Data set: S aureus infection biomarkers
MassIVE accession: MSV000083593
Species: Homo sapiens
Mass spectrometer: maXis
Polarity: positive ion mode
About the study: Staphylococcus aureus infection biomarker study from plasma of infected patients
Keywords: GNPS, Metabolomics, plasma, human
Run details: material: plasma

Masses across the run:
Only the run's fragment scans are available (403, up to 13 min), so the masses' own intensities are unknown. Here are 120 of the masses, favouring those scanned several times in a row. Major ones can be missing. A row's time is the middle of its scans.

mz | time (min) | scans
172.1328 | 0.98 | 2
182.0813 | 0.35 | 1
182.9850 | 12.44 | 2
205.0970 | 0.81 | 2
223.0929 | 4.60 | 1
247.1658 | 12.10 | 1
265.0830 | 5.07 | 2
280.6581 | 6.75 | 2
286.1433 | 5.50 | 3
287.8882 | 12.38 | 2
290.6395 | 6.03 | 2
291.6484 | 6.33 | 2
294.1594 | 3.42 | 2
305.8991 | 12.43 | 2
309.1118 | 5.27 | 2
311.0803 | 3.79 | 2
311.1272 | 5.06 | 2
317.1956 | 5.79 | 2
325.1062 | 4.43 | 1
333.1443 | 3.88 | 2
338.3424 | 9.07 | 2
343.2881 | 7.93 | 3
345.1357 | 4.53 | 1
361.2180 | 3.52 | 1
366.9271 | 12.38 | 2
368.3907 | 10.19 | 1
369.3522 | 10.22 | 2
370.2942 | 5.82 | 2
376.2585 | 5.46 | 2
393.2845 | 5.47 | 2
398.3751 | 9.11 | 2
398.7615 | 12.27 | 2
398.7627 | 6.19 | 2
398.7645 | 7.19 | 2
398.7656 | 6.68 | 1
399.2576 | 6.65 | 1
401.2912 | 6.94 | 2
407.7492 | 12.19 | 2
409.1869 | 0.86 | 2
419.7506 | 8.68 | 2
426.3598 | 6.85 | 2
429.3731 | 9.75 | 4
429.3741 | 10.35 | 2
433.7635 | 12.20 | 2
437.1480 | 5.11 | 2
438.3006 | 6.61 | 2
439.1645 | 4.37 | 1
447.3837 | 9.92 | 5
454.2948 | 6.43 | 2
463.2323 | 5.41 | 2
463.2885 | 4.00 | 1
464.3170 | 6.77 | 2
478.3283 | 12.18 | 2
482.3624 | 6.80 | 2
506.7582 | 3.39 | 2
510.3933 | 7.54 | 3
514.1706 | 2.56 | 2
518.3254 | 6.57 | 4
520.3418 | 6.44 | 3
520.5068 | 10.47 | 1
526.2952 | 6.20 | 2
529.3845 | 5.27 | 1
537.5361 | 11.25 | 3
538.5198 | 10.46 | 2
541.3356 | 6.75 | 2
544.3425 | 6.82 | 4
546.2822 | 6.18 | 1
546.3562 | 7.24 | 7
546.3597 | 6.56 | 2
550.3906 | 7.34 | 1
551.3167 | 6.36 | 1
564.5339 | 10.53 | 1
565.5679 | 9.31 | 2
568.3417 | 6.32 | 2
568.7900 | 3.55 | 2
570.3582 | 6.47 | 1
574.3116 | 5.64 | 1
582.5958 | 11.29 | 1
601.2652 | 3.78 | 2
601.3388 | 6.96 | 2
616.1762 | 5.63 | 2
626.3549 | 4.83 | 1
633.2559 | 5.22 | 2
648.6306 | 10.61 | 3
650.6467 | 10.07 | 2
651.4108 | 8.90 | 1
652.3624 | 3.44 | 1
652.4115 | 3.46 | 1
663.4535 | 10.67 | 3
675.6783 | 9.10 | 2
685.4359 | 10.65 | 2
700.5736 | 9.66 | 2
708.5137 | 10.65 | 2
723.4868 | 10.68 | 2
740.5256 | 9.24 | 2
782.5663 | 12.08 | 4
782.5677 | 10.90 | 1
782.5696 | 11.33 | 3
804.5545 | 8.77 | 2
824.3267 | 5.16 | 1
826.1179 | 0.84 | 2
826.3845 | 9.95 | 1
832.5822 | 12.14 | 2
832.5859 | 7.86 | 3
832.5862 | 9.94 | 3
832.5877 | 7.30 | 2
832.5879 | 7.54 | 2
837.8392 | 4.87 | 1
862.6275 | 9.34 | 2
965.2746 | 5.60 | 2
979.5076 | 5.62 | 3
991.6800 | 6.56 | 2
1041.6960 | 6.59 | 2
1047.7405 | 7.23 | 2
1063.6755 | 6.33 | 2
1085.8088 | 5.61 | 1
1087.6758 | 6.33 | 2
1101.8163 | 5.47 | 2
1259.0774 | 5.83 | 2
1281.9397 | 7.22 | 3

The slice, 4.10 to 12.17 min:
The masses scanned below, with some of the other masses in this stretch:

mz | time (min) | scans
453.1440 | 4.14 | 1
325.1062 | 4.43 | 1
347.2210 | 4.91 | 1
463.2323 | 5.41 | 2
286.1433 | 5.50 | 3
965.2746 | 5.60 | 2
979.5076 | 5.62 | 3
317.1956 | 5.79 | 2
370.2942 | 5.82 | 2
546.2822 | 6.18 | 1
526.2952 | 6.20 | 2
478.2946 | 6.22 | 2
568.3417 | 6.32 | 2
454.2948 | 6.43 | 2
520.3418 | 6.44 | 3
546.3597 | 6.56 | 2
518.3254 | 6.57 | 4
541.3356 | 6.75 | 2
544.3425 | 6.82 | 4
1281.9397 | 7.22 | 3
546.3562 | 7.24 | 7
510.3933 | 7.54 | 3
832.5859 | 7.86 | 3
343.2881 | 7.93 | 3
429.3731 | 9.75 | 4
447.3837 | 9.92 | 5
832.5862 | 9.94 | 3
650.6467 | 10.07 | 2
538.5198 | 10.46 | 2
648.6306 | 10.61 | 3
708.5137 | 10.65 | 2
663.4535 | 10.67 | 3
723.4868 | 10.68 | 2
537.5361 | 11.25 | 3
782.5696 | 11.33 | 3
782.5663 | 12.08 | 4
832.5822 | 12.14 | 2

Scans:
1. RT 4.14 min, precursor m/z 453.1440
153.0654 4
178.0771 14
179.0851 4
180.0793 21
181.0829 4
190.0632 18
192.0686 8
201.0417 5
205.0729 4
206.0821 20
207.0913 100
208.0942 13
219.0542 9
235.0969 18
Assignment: Ion formula C22H22ClN6O3+; adduct and structure open. Estimated probability 0.93.

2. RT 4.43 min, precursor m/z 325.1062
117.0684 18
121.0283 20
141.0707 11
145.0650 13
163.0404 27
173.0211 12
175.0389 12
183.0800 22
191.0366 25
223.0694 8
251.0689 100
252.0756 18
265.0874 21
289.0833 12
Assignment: C19H17O5+; most likely C19H16O5 as [M+H]+. No structure assigned. Estimated probability 0.97. Class: Coumarins and derivatives.
Fragment ions:
- 289.0833 = C19H13O3+ (2 H2O lost)
- 265.0874 = C17H13O3+ (C2H4O2 lost)
- 251.0689 = C16H11O3+ (C3H6O2 lost)
- 183.0800 = C13H11O+ (C6H6O4 lost)
- 175.0389 = C10H7O3+ (C9H10O2 lost)
- 163.0404 = C9H7O3+ (C10H10O2 lost)
- 145.0650 = C10H9O+ (C9H8O4 lost)
- 141.0707 = C11H9+ (C8H8O5 lost)
- 121.0283 = C7H5O2+
- 117.0684 = C9H9+

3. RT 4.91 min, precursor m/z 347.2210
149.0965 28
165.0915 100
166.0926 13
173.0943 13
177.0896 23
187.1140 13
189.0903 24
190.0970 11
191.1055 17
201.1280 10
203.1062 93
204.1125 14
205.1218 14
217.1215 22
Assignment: C21H31O4+; most likely C21H30O4 as [M+H]+. No structure assigned. Estimated probability 0.90.
Fragment ions:
- 217.1215 = C14H17O2+ (C7H14O2 lost)
- 205.1218 = C13H17O2+ (C8H14O2 lost)
- 203.1062 = C13H15O2+ (C8H16O2 lost)
- 201.1280 = C14H17O+ (C7H14O3 lost)
- 191.1055 = C12H15O2+ (C9H16O2 lost)
- 189.0903 = C12H13O2+ (C9H18O2 lost)
- 187.1140 = C13H15O+ (C8H16O3 lost)
- 177.0896 = C11H13O2+ (C10H18O2 lost)
- 173.0943 = C12H13O+ (C9H18O3 lost)
- 165.0915 = C10H13O2+ (C11H18O2 lost)
- 149.0965 = C10H13O+ (C11H18O3 lost)
Possible structures for C21H30O4 [M+H]+ (probability):
- 13% Cc1c(C)c2c(c(C)c1O)C=CC(C)(CCCC(C)CCC(=O)O)O2 (in silico)
- 87% none of these

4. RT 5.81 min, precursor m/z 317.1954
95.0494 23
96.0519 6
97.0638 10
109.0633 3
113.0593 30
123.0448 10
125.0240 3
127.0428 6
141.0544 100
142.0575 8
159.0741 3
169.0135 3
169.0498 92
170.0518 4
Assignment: C16H29O6+; most likely C16H28O6 as [M+H]+. No structure assigned. Estimated probability 0.98.
Fragment ions:
- 169.0498 = C8H9O4+
- 141.0544 = C7H9O3+ (C9H20O3 lost)
- 123.0448 = C7H7O2+
- 113.0593 = C6H9O2+
- 97.0638 = C6H9O+
- 95.0494 = C6H7O+

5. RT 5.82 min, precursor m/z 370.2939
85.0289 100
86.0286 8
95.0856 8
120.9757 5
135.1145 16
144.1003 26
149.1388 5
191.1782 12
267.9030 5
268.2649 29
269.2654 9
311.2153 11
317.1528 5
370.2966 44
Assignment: Ion formula C21H40NO4+; adduct and structure open. Estimated probability 1.00. Class: Fatty Acyls.
Fragment ions:
- 370.2966 = precursor
- 268.2649 = C17H34NO+ (C4H6O3 lost)
- 191.1782 = C14H23+ (C7H17NO4 lost)
- 144.1003 = C7H14NO2+
- 95.0856 = C7H11+
- 85.0289 = C4H5O2+

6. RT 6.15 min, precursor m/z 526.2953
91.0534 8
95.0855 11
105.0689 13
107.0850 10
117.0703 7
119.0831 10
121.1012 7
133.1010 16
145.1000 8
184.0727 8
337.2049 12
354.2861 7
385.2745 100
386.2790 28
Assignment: Ion formula C27H45NO7P+; adduct and structure open. Estimated probability 0.98. Class: Glycerophospholipids.
Fragment ions:
- 385.2745 = C25H37O3+ (C2H8NO4P lost)
- 184.0727 = C5H15NO4P+
- 145.1000 = C11H13+
- 133.1010 = C10H13+
- 121.1012 = C9H13+
- 117.0703 = C9H9+
- 107.0850 = C8H11+
- 105.0689 = C8H9+
- 95.0855 = C7H11+
- 91.0534 = C7H7+

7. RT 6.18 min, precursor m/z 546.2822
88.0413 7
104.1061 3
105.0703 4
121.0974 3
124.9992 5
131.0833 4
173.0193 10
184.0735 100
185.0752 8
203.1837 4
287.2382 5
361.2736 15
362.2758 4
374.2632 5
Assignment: C26H45NO9P+; most likely C26H44NO9P as [M+H]+. No structure assigned. Estimated probability 0.91. Class: Glycerophospholipids.
Fragment ions:
- 361.2736 = C23H37O3+ (C3H8NO6P lost)
- 287.2382 = C20H31O+
- 184.0735 = C5H15NO4P+
- 173.0193 = C3H10O6P+
- 124.9992 = C2H6O4P+
- 105.0703 = C8H9+

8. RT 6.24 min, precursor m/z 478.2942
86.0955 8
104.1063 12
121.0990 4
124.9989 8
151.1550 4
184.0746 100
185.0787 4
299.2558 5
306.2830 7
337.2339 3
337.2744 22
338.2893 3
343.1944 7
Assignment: Ion formula C23H45NO7P+; adduct and structure open. Estimated probability 1.00. Class: Glycerophospholipids.
Fragment ions:
- 337.2744 = C21H37O3+ (C2H8NO4P lost)
- 306.2830 = C20H36NO+ (C3H9O6P lost)
- 299.2558 = C18H35O3+ (C5H10NO4P lost)
- 124.9989 = C2H6O4P+
- 104.1063 = C5H14NO+
- 86.0955 = C5H12N+

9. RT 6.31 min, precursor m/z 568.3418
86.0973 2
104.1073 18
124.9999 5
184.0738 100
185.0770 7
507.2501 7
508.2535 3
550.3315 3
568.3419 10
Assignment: Lipid: LPC 22:6 (C30H50NO7P, [M+H]+).
Fragment ions:
- 568.3419 = precursor
- 124.9999 = C2H6O4P+
- 104.1073 = C5H14NO+

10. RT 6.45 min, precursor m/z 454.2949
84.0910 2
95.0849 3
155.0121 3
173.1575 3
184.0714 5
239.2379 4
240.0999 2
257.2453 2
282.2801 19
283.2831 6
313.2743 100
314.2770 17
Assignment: Fragments are those of a lysophosphatidylethanolamine. Mass fits LPE 16:0, C21H44NO7P, as [M+H]+.
Fragment ions:
- 313.2743 = C19H37O3+ (C2H8NO4P lost)
- 282.2801 = C18H36NO+ (C3H9O6P lost)
- 239.2379 = C16H31O+

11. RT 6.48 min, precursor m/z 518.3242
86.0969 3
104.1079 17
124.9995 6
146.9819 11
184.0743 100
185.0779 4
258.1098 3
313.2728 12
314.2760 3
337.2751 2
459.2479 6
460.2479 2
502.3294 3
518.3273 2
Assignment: Ion formula C24H50NNaO7P+; adduct and structure open. Estimated probability 1.00. Class: Glycerophospholipids.
Fragment ions:
- 518.3273 = precursor
- 459.2479 = C21H41NaO7P+ (C3H9N lost)
- 313.2728 = C19H37O3+
- 146.9819 = C2H5NaO4P+
- 104.1079 = C5H14NO+

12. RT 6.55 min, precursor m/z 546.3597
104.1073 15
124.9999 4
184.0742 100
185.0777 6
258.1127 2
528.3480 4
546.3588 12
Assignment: Ion formula C28H53NO7P+; adduct and structure open. Estimated probability 1.00. Class: Glycerophospholipids.
Fragment ions:
- 546.3588 = precursor
- 124.9999 = C2H6O4P+
- 104.1073 = C5H14NO+

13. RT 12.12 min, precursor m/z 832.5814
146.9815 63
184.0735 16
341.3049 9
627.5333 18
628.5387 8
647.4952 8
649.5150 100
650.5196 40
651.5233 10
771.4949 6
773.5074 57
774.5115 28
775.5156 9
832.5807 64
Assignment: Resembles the [M+Na]+ spectrum of PC 36:4 (m/z 804.5514); the precursor differs by +C2H4. That gives C46H84NO8P ([M+Na]+). The formula is firmer than the structure.
Fragment ions:
- 832.5807 = precursor
- 773.5074 = C43H75NaO8P+ (C3H9N lost)
- 341.3049 = C21H41O3+
- 146.9815 = C2H5NaO4P+

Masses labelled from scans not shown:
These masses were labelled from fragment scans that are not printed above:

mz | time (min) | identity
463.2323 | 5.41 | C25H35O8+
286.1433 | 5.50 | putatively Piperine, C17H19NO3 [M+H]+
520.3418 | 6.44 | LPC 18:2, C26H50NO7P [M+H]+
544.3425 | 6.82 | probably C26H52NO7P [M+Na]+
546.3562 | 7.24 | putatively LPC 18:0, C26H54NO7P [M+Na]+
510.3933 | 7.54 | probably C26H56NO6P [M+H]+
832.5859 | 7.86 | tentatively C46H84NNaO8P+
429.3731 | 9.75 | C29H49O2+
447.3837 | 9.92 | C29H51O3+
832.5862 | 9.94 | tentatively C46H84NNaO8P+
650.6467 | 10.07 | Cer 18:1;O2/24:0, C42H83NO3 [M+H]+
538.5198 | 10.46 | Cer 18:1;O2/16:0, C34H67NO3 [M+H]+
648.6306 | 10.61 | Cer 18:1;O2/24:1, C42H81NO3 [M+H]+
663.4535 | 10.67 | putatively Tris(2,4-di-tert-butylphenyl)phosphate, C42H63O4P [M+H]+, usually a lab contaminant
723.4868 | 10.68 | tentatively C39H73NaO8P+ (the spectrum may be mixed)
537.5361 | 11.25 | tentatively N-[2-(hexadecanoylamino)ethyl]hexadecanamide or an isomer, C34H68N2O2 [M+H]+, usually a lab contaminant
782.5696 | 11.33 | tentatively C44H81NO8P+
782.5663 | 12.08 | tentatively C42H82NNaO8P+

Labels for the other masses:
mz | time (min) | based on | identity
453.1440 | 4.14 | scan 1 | C22H22ClN6O3+
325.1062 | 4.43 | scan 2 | probably C19H16O5 [M+H]+
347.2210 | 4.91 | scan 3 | probably C21H30O4 [M+H]+
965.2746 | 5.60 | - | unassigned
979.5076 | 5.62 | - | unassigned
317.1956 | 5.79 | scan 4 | probably C16H28O6 [M+H]+
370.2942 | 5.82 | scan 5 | C21H40NO4+
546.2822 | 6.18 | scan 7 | probably C26H44NO9P [M+H]+
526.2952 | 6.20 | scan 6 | C27H45NO7P+
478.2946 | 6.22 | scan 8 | C23H45NO7P+
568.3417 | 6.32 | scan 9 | LPC 22:6, C30H50NO7P [M+H]+
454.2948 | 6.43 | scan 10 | LPE 16:0, C21H44NO7P [M+H]+
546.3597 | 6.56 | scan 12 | C28H53NO7P+
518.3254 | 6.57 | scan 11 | C24H50NNaO7P+
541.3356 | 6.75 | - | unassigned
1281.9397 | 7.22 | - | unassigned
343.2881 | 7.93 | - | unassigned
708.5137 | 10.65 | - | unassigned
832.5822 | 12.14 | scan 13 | probably C46H84NO8P [M+Na]+